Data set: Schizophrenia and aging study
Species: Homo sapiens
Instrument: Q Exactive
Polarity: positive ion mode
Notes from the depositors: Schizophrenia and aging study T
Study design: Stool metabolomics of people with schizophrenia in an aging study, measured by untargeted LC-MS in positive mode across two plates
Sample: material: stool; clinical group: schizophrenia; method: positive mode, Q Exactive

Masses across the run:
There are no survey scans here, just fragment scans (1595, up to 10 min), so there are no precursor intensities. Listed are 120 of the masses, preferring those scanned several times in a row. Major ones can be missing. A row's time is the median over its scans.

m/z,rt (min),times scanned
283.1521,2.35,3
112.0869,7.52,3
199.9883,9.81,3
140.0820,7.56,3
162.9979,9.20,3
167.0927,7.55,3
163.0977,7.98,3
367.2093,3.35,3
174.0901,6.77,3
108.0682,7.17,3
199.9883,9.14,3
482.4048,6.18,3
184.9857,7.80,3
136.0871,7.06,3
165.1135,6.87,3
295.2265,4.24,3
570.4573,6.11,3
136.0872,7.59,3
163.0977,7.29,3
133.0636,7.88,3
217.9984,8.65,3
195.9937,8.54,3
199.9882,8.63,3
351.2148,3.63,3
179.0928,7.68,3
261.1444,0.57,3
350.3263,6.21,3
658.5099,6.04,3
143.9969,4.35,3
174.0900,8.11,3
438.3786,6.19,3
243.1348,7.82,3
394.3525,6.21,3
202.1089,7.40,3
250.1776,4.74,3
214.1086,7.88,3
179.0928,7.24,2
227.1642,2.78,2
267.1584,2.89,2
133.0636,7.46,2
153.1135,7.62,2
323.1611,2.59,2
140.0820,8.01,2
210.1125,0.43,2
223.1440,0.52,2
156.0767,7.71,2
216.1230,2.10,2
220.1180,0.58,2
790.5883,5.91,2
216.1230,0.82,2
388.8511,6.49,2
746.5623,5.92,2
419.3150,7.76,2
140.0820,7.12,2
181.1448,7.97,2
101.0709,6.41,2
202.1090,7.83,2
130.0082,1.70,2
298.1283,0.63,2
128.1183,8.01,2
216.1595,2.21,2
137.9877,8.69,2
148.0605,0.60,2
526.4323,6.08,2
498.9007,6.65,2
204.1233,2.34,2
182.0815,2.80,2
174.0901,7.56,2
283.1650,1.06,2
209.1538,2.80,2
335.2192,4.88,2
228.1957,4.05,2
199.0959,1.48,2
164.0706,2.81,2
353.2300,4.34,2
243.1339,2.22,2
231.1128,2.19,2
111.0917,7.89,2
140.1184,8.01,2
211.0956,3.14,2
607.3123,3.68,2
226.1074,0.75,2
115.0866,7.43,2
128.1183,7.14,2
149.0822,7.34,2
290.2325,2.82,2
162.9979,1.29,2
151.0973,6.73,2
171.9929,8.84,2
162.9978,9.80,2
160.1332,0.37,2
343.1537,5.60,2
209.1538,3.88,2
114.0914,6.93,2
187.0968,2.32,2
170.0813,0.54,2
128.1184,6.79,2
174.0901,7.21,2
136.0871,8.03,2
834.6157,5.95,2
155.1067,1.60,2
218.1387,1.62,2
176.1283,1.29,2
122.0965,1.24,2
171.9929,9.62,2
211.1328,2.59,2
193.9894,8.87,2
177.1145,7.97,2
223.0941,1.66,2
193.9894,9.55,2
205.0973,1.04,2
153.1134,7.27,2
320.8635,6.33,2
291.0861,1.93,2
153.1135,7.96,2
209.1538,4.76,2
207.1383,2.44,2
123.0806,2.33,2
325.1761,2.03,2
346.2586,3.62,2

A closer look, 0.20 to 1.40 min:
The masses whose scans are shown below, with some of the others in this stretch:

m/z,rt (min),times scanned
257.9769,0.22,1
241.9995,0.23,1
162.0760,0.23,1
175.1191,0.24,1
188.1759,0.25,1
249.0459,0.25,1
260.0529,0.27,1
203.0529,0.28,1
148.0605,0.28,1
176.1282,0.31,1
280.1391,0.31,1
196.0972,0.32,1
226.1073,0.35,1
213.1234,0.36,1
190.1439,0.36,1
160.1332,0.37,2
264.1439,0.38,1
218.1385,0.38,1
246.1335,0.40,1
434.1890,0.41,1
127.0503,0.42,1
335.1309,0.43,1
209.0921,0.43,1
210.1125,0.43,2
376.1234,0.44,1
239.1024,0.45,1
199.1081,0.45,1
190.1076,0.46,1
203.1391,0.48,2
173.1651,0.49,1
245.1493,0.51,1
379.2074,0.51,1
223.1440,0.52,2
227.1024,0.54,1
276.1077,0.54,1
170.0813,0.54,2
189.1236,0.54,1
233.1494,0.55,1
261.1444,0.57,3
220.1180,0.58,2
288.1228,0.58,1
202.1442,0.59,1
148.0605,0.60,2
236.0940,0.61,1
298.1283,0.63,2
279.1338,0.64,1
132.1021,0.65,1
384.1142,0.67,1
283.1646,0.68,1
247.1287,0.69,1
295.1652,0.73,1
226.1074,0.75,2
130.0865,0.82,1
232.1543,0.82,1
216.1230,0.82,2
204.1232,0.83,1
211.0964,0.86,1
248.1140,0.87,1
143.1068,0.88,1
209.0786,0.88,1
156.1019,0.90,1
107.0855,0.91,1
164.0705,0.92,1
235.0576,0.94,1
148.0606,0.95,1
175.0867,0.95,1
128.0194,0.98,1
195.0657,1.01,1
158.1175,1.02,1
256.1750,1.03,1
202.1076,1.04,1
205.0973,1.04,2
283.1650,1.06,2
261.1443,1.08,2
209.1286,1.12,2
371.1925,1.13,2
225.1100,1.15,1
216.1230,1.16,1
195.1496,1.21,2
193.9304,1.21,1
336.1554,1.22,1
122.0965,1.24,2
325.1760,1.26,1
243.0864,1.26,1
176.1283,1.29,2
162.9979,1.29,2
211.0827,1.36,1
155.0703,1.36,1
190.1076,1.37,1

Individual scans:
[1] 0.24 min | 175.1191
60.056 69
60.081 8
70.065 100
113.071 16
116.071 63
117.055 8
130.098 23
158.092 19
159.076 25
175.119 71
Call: [M+H]+ of C6H14N4O2. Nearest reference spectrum Arginine, N=C(N)NCCCC(N)C(=O)O; the fit is partial, so an isomer is as likely.
Peak assignments: 70.065: C4H8N+ loss of C2H7N3O2 | 113.071: C5H9N2O+ loss of CH6N2O | 116.071: C5H10NO2+ loss of CH5N3 | 130.098: C5H12N3O+ loss of CH3NO | 158.092: C6H12N3O2+ loss of NH3 | 175.119: C6H15N4O2+ precursor

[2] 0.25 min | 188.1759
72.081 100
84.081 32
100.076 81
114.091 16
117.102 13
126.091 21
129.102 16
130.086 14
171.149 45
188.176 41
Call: Putatively N1-Acetylspermidine (C9H21N3O, [M+H]+): CC(=O)NCCCNCCCCN. (Organic acids and derivatives > Carboximidic acids and derivatives).
Peak assignments: 72.081: C4H10N+ (piece *CCCCN) | 84.081: C5H10N+ loss of C4H12N2O | 100.076: C5H10NO+ (piece *CCCNC(C)=O) | 114.091: C6H12NO+ loss of C3H10N2 | 117.102: C5H13N2O+ (piece *NCCCNC(C)=O) | 129.102: C6H13N2O+ (piece *CNCCCNC(C)=O) | 171.149: C9H19N2O+ loss of NH3 | 188.176: C9H22N3O+ precursor

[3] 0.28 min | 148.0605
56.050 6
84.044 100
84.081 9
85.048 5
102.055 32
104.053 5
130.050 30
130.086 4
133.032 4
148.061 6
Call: Putatively glutamic acid (C5H9NO4, [M+H]+): NC(CCC(=O)O)C(=O)O. Class: Organic acids and derivatives > Carboxylic acids and derivatives.
Peak assignments: 56.050: C3H6N+ loss of C2H4O4 | 84.044: C4H6NO+ loss of CH2O2 + H2O | 102.055: C4H8NO2+ loss of CH2O2 | 130.050: C5H8NO3+ loss of H2O | 148.061: C5H10NO4+ precursor

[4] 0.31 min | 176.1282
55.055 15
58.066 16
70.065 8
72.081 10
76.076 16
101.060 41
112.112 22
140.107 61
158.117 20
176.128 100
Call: Likely formula C8H17NO3 ([M+H]+, ion C8H18NO3+). Estimated probability 0.97.
Peak assignments: 55.055: C4H7+ loss of C4H11NO3 | 58.066: C3H8N+ loss of C5H10O3 | 70.065: C4H8N+ loss of C4H10O3 | 72.081: C4H10N+ loss of C4H8O3 | 76.076: C3H10NO+ loss of C5H8O2 | 101.060: C5H9O2+ loss of C3H9NO | 112.112: C7H14N+ loss of CH2O2 + H2O | 140.107: C8H14NO+ loss of 2 H2O | 158.117: C8H16NO2+ loss of H2O | 176.128: C8H18NO3+ precursor
Structure candidates for C8H17NO3 [M+H]+, most likely first: 5-(2-hydroxypropylamino)pentanoic acid, CC(O)CNCCCCC(=O)O (0.33) | 5-(1-hydroxypropan-2-ylamino)pentanoic acid, CC(CO)NCCCCC(=O)O (0.06) | none of these (0.61)

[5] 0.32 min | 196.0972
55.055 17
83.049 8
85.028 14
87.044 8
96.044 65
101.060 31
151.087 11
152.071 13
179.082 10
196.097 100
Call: Ion formula C10H14NO3+; adduct and structure open. Estimated probability 0.95.
Peak assignments: 55.055: C4H7+ loss of C6H7NO3 | 83.049: C5H7O+ loss of C5H7NO2 | 85.028: C4H5O2+ loss of C6H9NO | 87.044: C4H7O2+ loss of C6H7NO | 96.044: C5H6NO+ loss of C5H8O2 | 101.060: C5H9O2+ loss of C5H5NO | 152.071: C8H10NO2+ loss of C2H4O | 196.097: C10H14NO3+ precursor

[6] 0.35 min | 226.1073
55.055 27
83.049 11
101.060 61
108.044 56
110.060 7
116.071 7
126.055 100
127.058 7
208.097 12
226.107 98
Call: Ion formula C11H16NO4+; adduct and structure open. Estimated probability 1.00.
Peak assignments: 55.055: C4H7+ loss of C7H9NO4 | 83.049: C5H7O+ loss of C6H9NO3 | 101.060: C5H9O2+ loss of C6H7NO2 | 108.044: C6H6NO+ loss of C5H10O3 | 110.060: C6H8NO+ loss of C5H8O3 | 116.071: C5H10NO2+ loss of C6H6O2 | 126.055: C6H8NO2+ loss of C5H8O2 | 208.097: C11H14NO3+ loss of H2O | 226.107: C11H16NO4+ precursor

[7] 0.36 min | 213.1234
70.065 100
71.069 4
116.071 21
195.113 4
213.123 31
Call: Ion formula C10H17N2O3+; adduct and structure open. Estimated probability 1.00. Likely class: Carboxylic acids and derivatives.
Peak assignments: 70.065: C4H8N+ loss of C6H9NO3 | 116.071: C5H10NO2+ loss of C5H7NO | 213.123: C10H17N2O3+ precursor

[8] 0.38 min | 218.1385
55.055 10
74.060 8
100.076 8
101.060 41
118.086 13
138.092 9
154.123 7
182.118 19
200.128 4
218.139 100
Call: Ion formula C10H20NO4+; adduct and structure open. Estimated probability 1.00.
Peak assignments: 55.055: C4H7+ loss of C6H13NO4 | 74.060: C3H8NO+ loss of C7H12O3 | 100.076: C5H10NO+ loss of C5H10O3 | 101.060: C5H9O2+ loss of C5H11NO2 | 118.086: C5H12NO2+ loss of C5H8O2 | 138.092: C8H12NO+ | 154.123: C9H16NO+ loss of CH2O2 + H2O | 182.118: C10H16NO2+ loss of 2 H2O | 200.128: C10H18NO3+ loss of H2O | 218.139: C10H20NO4+ precursor

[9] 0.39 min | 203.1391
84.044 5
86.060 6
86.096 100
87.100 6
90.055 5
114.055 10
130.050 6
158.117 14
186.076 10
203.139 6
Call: Likely formula C9H18N2O3 ([M+H]+, ion C9H19N2O3+). Estimated probability 0.96. Likely class: Carboxylic acids and derivatives.
Peak assignments: 84.044: C4H6NO+ loss of C5H13NO2 | 86.060: C4H8NO+ loss of C5H11NO2 | 86.096: C5H12N+ loss of C4H7NO3 | 90.055: C3H8NO2+ loss of C6H11NO | 114.055: C5H8NO2+ loss of C4H11NO | 130.050: C5H8NO3+ loss of C4H11N | 158.117: C8H16NO2+ loss of CH3NO | 203.139: C9H19N2O3+ precursor
Structure candidates for C9H18N2O3 [M+H]+, most likely first: Leu-ala, CC(C)CC(N)C(=O)NC(C)C(=O)O (0.22) | H-ile-ala-oh, CCC(C)C(N)C(=O)NC(C)C(=O)O (0.06) | none of these (0.72)

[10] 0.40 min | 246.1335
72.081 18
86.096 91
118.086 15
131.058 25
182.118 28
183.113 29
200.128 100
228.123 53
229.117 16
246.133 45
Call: Ion formula C11H20NO5+; adduct and structure open. Estimated probability 0.95. Likely class: Carboxylic acids and derivatives.
Peak assignments: 72.081: C4H10N+ loss of C7H10O5 | 86.096: C5H12N+ loss of C6H8O5 | 118.086: C5H12NO2+ loss of C6H8O3 | 182.118: C10H16NO2+ loss of CH2O2 + H2O | 200.128: C10H18NO3+ loss of CH2O2 | 228.123: C11H18NO4+ loss of H2O | 246.133: C11H20NO5+ precursor

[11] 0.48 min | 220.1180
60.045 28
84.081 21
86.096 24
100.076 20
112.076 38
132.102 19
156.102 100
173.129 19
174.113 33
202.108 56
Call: Ion formula C9H18NO5+; adduct and structure open. Estimated probability 1.00.
Peak assignments: 60.045: C2H6NO+ loss of C7H12O4 | 84.081: C5H10N+ loss of C4H8O5 | 86.096: C5H12N+ loss of C4H6O5 | 100.076: C5H10NO+ loss of C4H8O4 | 112.076: C6H10NO+ loss of C3H8O4 | 132.102: C6H14NO2+ loss of C3H4O3 | 156.102: C8H14NO2+ loss of CH2O2 + H2O | 174.113: C8H16NO3+ loss of CH2O2 | 202.108: C9H16NO4+ loss of H2O

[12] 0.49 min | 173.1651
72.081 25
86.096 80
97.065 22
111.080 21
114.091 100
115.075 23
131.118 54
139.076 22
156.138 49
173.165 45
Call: Likely formula C9H20N2O ([M+H]+, ion C9H21N2O+). Estimated probability 0.94.
Peak assignments: 72.081: C4H10N+ loss of C5H11NO | 86.096: C5H12N+ loss of C4H9NO | 114.091: C6H12NO+ loss of C3H9N | 131.118: C6H15N2O+ loss of C3H6 | 156.138: C9H18NO+ loss of NH3 | 173.165: C9H21N2O+ precursor

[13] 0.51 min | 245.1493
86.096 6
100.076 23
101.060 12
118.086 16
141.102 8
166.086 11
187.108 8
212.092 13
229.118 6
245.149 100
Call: Ion formula C11H21N2O4+; adduct and structure open. Estimated probability 0.99. Likely class: Carboxylic acids and derivatives.
Peak assignments: 86.096: C5H12N+ loss of C6H9NO4 | 100.076: C5H10NO+ loss of C6H11NO3 | 101.060: C5H9O2+ loss of C6H12N2O2 | 118.086: C5H12NO2+ loss of C6H9NO2 | 141.102: C7H13N2O+ loss of C4H8O3 | 166.086: C9H12NO2+ | 187.108: C8H15N2O3+ loss of C3H6O | 229.118: C10H17N2O4+ loss of CH4 | 245.149: C11H21N2O4+ precursor

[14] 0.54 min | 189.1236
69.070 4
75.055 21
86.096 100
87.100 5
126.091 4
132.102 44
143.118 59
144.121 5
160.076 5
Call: Likely formula C8H16N2O3 ([M+H]+, ion C8H17N2O3+). Estimated probability 0.96. Likely class: Carboxylic acids and derivatives.
Peak assignments: 69.070: C5H9+ loss of C3H8N2O3 | 75.055: C2H7N2O+ loss of C6H10O2 | 86.096: C5H12N+ loss of C3H5NO3 | 132.102: C6H14NO2+ loss of C2H3NO | 143.118: C7H15N2O+ loss of CH2O2
Structure candidates for C8H16N2O3 [M+H]+, most likely first: Gly-Ile, CCC(C)C(NC(=O)CN)C(=O)O (0.15) | Gly-Leu, CC(C)CC(NC(=O)CN)C(=O)O (0.12) | none of these (0.73)

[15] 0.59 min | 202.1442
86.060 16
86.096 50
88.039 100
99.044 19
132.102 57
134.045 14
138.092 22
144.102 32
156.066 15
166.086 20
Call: Likely formula C10H19NO3 ([M+H]+, ion C10H20NO3+). Estimated probability 0.94. Likely class: Carboxylic acids and derivatives.
Peak assignments: 86.060: C4H8NO+ loss of C6H12O2 | 86.096: C5H12N+ loss of C5H8O3 | 88.039: C3H6NO2+ loss of C7H14O | 99.044: C5H7O2+ loss of C5H13NO | 132.102: C6H14NO2+ loss of C4H6O | 138.092: C8H12NO+ | 144.102: C7H14NO2+ loss of C3H6O
Structure candidates for C10H19NO3 [M+H]+, most likely first: CC(=O)CCNC(CC(C)C)C(=O)O (in silico) (0.18) | none of these (0.82)

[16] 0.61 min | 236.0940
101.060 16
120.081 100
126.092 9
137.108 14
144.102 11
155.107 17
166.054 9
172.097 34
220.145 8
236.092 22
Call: Best ion formula, uncertain: C9H18NO4S+. A better scan would help confirm this. Estimated probability 0.69.
Peak assignments: 101.060: C5H9O2+ loss of C4H9NO2S | 120.081: C8H10N+ | 126.092: C7H12NO+ loss of C2H6O3S | 144.102: C7H14NO2+ loss of C2H4O2S | 155.107: C9H15O2+ loss of H3NO2S | 166.054: C5H12NO3S+ loss of C4H6O | 172.097: C8H14NO3+ loss of CH4OS

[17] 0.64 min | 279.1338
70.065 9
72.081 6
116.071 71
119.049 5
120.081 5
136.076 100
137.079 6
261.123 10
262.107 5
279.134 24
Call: tyrosyl-proline, C14H18N2O4, [M+H]+, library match (level 2). SMILES Oc1ccc(CC(N)C(=O)N2CCCC2C(=O)O)cc1.
Peak assignments: 70.065: C4H8N+ pyrrolinium (proline/pyrrolidine immonium) | 72.081: C4H10N+ | 116.071: C5H10NO2+ (piece *N1CCCC1C(=O)O) | 119.049: C8H7O+ loss of C6H12N2O3 | 120.081: C8H10N+ phenylalanine immonium | 136.076: C8H10NO+ tyrosine immonium | 262.107: C14H16NO4+ loss of NH3 | 279.134: C14H19N2O4+ precursor

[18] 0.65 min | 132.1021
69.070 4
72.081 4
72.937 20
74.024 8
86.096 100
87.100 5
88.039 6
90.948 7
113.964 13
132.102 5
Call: Likely formula C6H13NO2 ([M+H]+, ion C6H14NO2+). Estimated probability 0.99. Likely class: Carboxylic acids and derivatives.
Peak assignments: 74.024: C2H4NO2+ loss of C4H10 | 86.096: C5H12N+ loss of CH2O2 | 88.039: C3H6NO2+ loss of C3H8 | 132.102: C6H14NO2+ precursor
Structure candidates for C6H13NO2 [M+H]+, most likely first: Leucine, CC(C)CC(N)C(=O)O (0.29) | Isoleucine, CCC(C)C(N)C(=O)O (0.12) | Norleucine, CCCCC(N)C(=O)O (0.05) | none of these (0.54)

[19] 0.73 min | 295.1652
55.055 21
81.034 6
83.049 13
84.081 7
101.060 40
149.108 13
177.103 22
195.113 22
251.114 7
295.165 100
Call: Ion formula C15H23N2O4+; adduct and structure open. Estimated probability 0.95.
Peak assignments: 55.055: C4H7+ | 81.034: C5H5O+ | 83.049: C5H7O+ | 84.081: C5H10N+ | 101.060: C5H9O2+ loss of C10H14N2O2 | 149.108: C9H13N2+ loss of C6H10O4 | 177.103: C10H13N2O+ loss of C5H10O3 | 195.113: C10H15N2O2+ loss of C5H8O2 | 295.165: C15H23N2O4+ precursor

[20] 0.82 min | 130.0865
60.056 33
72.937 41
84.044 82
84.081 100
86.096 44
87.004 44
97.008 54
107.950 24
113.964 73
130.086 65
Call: Likely formula C6H11NO2 ([M+H]+, ion C6H12NO2+).

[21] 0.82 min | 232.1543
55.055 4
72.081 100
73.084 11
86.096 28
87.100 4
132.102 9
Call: Ion formula C11H22NO4+; adduct and structure open. Estimated probability 1.00. Likely class: Carboxylic acids and derivatives.
Peak assignments: 55.055: C4H7+ loss of C7H15NO4 | 72.081: C4H10N+ loss of C7H12O4 | 86.096: C5H12N+ loss of C6H10O4 | 132.102: C6H14NO2+ loss of C5H8O2

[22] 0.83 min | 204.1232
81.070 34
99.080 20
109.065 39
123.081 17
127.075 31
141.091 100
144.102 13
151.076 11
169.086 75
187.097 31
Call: Ion formula C9H18NO4+; adduct and structure open. Estimated probability 1.00.
Peak assignments: 81.070: C6H9+ loss of C3H9NO4 | 99.080: C6H11O+ loss of C3H7NO3 | 109.065: C7H9O+ | 123.081: C8H11O+ | 127.075: C7H11O2+ loss of C2H7NO2 | 141.091: C8H13O2+ loss of CH5NO2 | 151.076: C9H11O2+ loss of 2 H2O + NH3 | 169.086: C9H13O3+ loss of H2O + NH3 | 187.097: C9H15O4+ loss of NH3

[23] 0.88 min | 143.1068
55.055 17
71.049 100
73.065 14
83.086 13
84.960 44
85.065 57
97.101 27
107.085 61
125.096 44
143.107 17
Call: Ion formula C8H15O2+; adduct and structure open. Estimated probability 1.00.
Peak assignments: 55.055: C4H7+ loss of C4H8O2 | 71.049: C4H7O+ loss of C4H8O | 73.065: C4H9O+ loss of C4H6O | 83.086: C6H11+ loss of C2H4O2 | 85.065: C5H9O+ loss of C3H6O | 97.101: C7H13+ loss of CH2O2 | 107.085: C8H11+ loss of 2 H2O | 125.096: C8H13O+ loss of H2O | 143.107: C8H15O2+ precursor

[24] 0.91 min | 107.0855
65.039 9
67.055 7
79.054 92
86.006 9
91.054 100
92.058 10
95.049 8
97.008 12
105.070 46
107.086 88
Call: Ion formula C8H11+; adduct and structure open. Estimated probability 1.00.
Peak assignments: 65.039: C5H5+ loss of C3H6 | 67.055: C5H7+ loss of C3H4 | 79.054: C6H7+ loss of C2H4 | 91.054: C7H7+ loss of CH4 | 107.086: C8H11+ precursor
Structure candidates for C8H12O [M+H-H2O]+, most likely first: 2,5-dimethylcyclohexa-2,4-dien-1-ol, CC1=CC=C(C)C(O)C1 (0.07) | 1,5-dimethylcyclohexa-2,4-dien-1-ol, CC1=CC=CC(C)(O)C1 (0.06) | 1,4-dimethylcyclohexa-2,4-dien-1-ol, CC1=CCC(C)(O)C=C1 (0.05) | none of these (0.82)

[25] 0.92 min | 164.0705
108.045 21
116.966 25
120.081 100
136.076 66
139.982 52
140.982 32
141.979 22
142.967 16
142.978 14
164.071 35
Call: Likely formula C9H9NO2 ([M+H]+, ion C9H10NO2+). Estimated probability 0.94.
Peak assignments: 108.045: C6H6NO+ loss of C3H4O | 120.081: C8H10N+ loss of CO2 | 136.076: C8H10NO+ loss of CO | 164.071: C9H10NO2+ precursor
Structure candidates for C9H9NO2 [M+H]+, most likely first: 4-phenyl-1,3-oxazolidin-2-one, O=C1NC(c2ccccc2)CO1 (0.44) | 4,7-dihydroisoindole-2-carboxylic acid, O=C(O)n1cc2c(c1)CC=CC2 (0.04) | none of these (0.52)

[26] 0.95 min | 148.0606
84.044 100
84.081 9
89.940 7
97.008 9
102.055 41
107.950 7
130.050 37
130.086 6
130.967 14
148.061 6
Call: Best structure, with high confidence: glutamic acid, NC(CCC(=O)O)C(=O)O (C5H9NO4, [M+H]+). Estimated probability 0.90.
Peak assignments: 84.044: C4H6NO+ loss of CH2O2 + H2O | 102.055: C4H8NO2+ loss of CH2O2 | 130.050: C5H8NO3+ loss of H2O | 148.061: C5H10NO4+ precursor
Structure candidates for C5H9NO4 [M+H]+, most likely first: glutamic acid, NC(CCC(=O)O)C(=O)O (0.90) | none of these (0.10)

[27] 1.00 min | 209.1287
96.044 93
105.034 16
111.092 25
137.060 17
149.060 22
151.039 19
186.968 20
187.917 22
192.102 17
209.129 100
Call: Ion formula C11H17N2O2+; adduct and structure open. Estimated probability 0.93.
Peak assignments: 96.044: C5H6NO+ loss of C6H11NO | 105.034: C7H5O+ loss of C4H12N2O | 111.092: C6H11N2+ loss of C5H6O2 | 137.060: C8H9O2+ loss of C3H8N2 | 149.060: C9H9O2+ loss of C2H8N2 | 192.102: C11H14NO2+ loss of NH3 | 209.129: C11H17N2O2+ precursor

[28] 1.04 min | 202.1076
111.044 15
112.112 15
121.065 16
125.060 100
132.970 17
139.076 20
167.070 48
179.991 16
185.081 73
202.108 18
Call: Ion formula C9H16NO4+; adduct and structure open. Estimated probability 0.99.
Peak assignments: 111.044: C6H7O2+ loss of C3H9NO2 | 121.065: C8H9O+ | 125.060: C7H9O2+ loss of C2H7NO2 | 139.076: C8H11O2+ loss of CH5NO2 | 167.070: C9H11O3+ loss of H2O + NH3 | 185.081: C9H13O4+ loss of NH3 | 202.108: C9H16NO4+ precursor

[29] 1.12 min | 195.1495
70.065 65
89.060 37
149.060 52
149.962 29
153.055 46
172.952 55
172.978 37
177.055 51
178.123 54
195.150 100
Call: Best ion formula, uncertain: C11H19N2O+. Much of the strong signal is not assigned to this ion.

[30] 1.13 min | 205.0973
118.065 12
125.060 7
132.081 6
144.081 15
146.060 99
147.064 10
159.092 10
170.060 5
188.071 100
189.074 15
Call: Neutral formula C11H12N2O2 ([M+H]+); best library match Tryptophan, SMILES NC(Cc1c[nH]c2ccccc12)C(=O)O. The spectrum does not separate it from O=C(O)CNCc1c[nH]c2ccccc12.
Peak assignments: 118.065: C8H8N+ loss of C3H5NO2 | 132.081: C9H10N+ loss of C2H3NO2 | 144.081: C10H10N+ loss of CH3NO2 | 146.060: C9H8NO+ loss of C2H5NO | 159.092: C10H11N2+ loss of CH2O2 | 170.060: C11H8NO+ loss of H2O + NH3 | 188.071: C11H10NO2+ loss of NH3

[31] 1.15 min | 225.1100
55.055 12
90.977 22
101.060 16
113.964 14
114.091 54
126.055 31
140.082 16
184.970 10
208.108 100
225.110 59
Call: Best ion formula, uncertain: C10H18NaO4+. A better scan would help confirm this.

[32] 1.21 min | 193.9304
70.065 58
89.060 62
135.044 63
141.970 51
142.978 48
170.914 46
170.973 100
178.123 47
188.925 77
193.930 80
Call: Reads as inorganic or metal-containing ion. Estimated probability 0.80.

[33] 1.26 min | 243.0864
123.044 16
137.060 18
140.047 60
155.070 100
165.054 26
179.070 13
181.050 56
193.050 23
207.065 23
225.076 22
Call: Formula C11H14O6 ([M+H]+), rings plus double bonds: 5. No structure assigned.
Peak assignments: 123.044: C7H7O2+ loss of C4H8O4 | 137.060: C8H9O2+ loss of C3H6O4 | 140.047: C7H8O3+• | 155.070: C8H11O3+ loss of C3H4O3 | 165.054: C9H9O3+ loss of C2H6O3 | 179.070: C10H11O3+ loss of CH2O2 + H2O | 181.050: C9H9O4+ loss of C2H6O2 | 193.050: C10H9O4+ | 207.065: C11H11O4+ loss of 2 H2O | 225.076: C11H13O5+ loss of H2O

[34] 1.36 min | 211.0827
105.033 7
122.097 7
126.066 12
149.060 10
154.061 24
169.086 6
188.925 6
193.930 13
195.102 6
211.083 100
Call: Likely formula C8H10N4O3 ([M+H]+, ion C8H11N4O3+).

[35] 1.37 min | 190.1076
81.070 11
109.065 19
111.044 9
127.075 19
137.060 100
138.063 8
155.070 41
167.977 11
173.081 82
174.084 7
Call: Likely formula C8H12O4 ([M+NH4]+, ion C8H16NO4+). Estimated probability 0.96.
Peak assignments: 81.070: C6H9+ loss of C2H7NO4 | 109.065: C7H9O+ | 111.044: C6H7O2+ | 127.075: C7H11O2+ loss of CH5NO2 | 137.060: C8H9O2+ loss of 2 H2O + NH3 | 155.070: C8H11O3+ loss of H2O + NH3 | 173.081: C8H13O4+ loss of NH3

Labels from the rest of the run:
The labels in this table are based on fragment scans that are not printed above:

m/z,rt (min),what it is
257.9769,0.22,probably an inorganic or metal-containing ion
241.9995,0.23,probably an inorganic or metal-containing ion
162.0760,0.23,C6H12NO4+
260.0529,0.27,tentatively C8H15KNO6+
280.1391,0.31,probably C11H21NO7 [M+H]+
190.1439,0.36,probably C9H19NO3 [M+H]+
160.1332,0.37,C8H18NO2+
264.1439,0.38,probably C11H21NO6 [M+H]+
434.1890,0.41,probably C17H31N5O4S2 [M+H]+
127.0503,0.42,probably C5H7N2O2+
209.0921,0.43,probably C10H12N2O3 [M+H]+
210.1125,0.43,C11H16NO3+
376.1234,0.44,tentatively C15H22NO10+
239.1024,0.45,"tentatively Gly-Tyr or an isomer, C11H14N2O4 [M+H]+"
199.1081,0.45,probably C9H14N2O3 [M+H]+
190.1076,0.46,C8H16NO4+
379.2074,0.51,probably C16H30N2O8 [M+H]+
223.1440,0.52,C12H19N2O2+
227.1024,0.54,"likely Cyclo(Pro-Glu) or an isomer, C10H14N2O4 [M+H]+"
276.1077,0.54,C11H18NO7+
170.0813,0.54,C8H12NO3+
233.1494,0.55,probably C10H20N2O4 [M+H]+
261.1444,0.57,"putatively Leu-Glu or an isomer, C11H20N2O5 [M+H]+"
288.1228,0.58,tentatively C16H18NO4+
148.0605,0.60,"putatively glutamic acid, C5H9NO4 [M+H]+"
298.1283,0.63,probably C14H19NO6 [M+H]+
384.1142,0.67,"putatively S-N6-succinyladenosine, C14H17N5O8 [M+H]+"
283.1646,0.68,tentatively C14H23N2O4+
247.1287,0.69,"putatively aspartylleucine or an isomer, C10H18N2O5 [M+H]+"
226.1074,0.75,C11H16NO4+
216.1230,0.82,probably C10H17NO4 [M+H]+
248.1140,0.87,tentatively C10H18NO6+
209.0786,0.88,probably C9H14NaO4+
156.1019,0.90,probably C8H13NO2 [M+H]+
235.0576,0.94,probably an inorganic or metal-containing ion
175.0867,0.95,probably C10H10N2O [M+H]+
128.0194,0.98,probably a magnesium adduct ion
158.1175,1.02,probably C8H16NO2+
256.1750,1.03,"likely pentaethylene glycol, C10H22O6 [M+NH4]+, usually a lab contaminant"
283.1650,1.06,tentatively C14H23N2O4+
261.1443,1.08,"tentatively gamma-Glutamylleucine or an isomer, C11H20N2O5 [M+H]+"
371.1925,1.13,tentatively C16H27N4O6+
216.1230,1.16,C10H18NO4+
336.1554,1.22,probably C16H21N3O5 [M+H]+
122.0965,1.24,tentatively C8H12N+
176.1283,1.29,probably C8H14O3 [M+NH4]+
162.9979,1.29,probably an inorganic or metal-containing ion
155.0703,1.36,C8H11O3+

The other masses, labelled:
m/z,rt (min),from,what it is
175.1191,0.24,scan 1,"tentatively Arginine or an isomer, C6H14N4O2 [M+H]+"
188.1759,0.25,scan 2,"putatively N1-Acetylspermidine, C9H21N3O [M+H]+"
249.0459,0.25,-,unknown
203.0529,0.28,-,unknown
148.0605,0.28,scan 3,"putatively glutamic acid, C5H9NO4 [M+H]+"
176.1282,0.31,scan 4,probably C8H17NO3 [M+H]+
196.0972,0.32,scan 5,C10H14NO3+
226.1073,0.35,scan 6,C11H16NO4+
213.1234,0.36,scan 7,C10H17N2O3+
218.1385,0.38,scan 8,C10H20NO4+
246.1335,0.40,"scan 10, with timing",probably [M+H-H2O]+ of the molecule that gives 264.1439 (C11H21NO6)
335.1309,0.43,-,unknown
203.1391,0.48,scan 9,probably C9H18N2O3 [M+H]+
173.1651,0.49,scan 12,probably C9H20N2O [M+H]+
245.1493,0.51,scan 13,C11H21N2O4+
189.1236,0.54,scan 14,probably C8H16N2O3 [M+H]+
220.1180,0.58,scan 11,C9H18NO5+
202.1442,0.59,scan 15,probably C10H19NO3 [M+H]+
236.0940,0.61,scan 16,tentatively C9H18NO4S+
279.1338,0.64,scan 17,"putatively tyrosyl-proline, C14H18N2O4 [M+H]+"
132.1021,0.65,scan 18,probably C6H13NO2 [M+H]+
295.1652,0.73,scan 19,C15H23N2O4+
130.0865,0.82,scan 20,probably C6H11NO2 [M+H]+
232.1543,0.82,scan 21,C11H22NO4+
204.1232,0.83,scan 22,C9H18NO4+
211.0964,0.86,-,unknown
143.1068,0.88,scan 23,C8H15O2+
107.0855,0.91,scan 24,C8H11+
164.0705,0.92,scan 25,probably C9H9NO2 [M+H]+
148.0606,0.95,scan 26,"glutamic acid, C5H9NO4 [M+H]+"
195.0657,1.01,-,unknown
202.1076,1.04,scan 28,C9H16NO4+
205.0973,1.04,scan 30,"putatively Tryptophan or an isomer, C11H12N2O2 [M+H]+"
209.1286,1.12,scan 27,C11H17N2O2+
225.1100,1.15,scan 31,tentatively C10H18NaO4+
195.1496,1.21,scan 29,tentatively C11H19N2O+ (the spectrum may be mixed)
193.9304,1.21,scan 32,probably an inorganic or metal-containing ion
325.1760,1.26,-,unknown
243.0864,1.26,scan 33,probably C11H14O6 [M+H]+
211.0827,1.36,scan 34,probably C8H10N4O3 [M+H]+
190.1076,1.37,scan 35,probably C8H12O4 [M+NH4]+

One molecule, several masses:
- At 0.38 min, 2 masses probably come from one molecule, C11H21NO6: 264.1439 [M+H]+ and 246.1335 [M+H-H2O]+.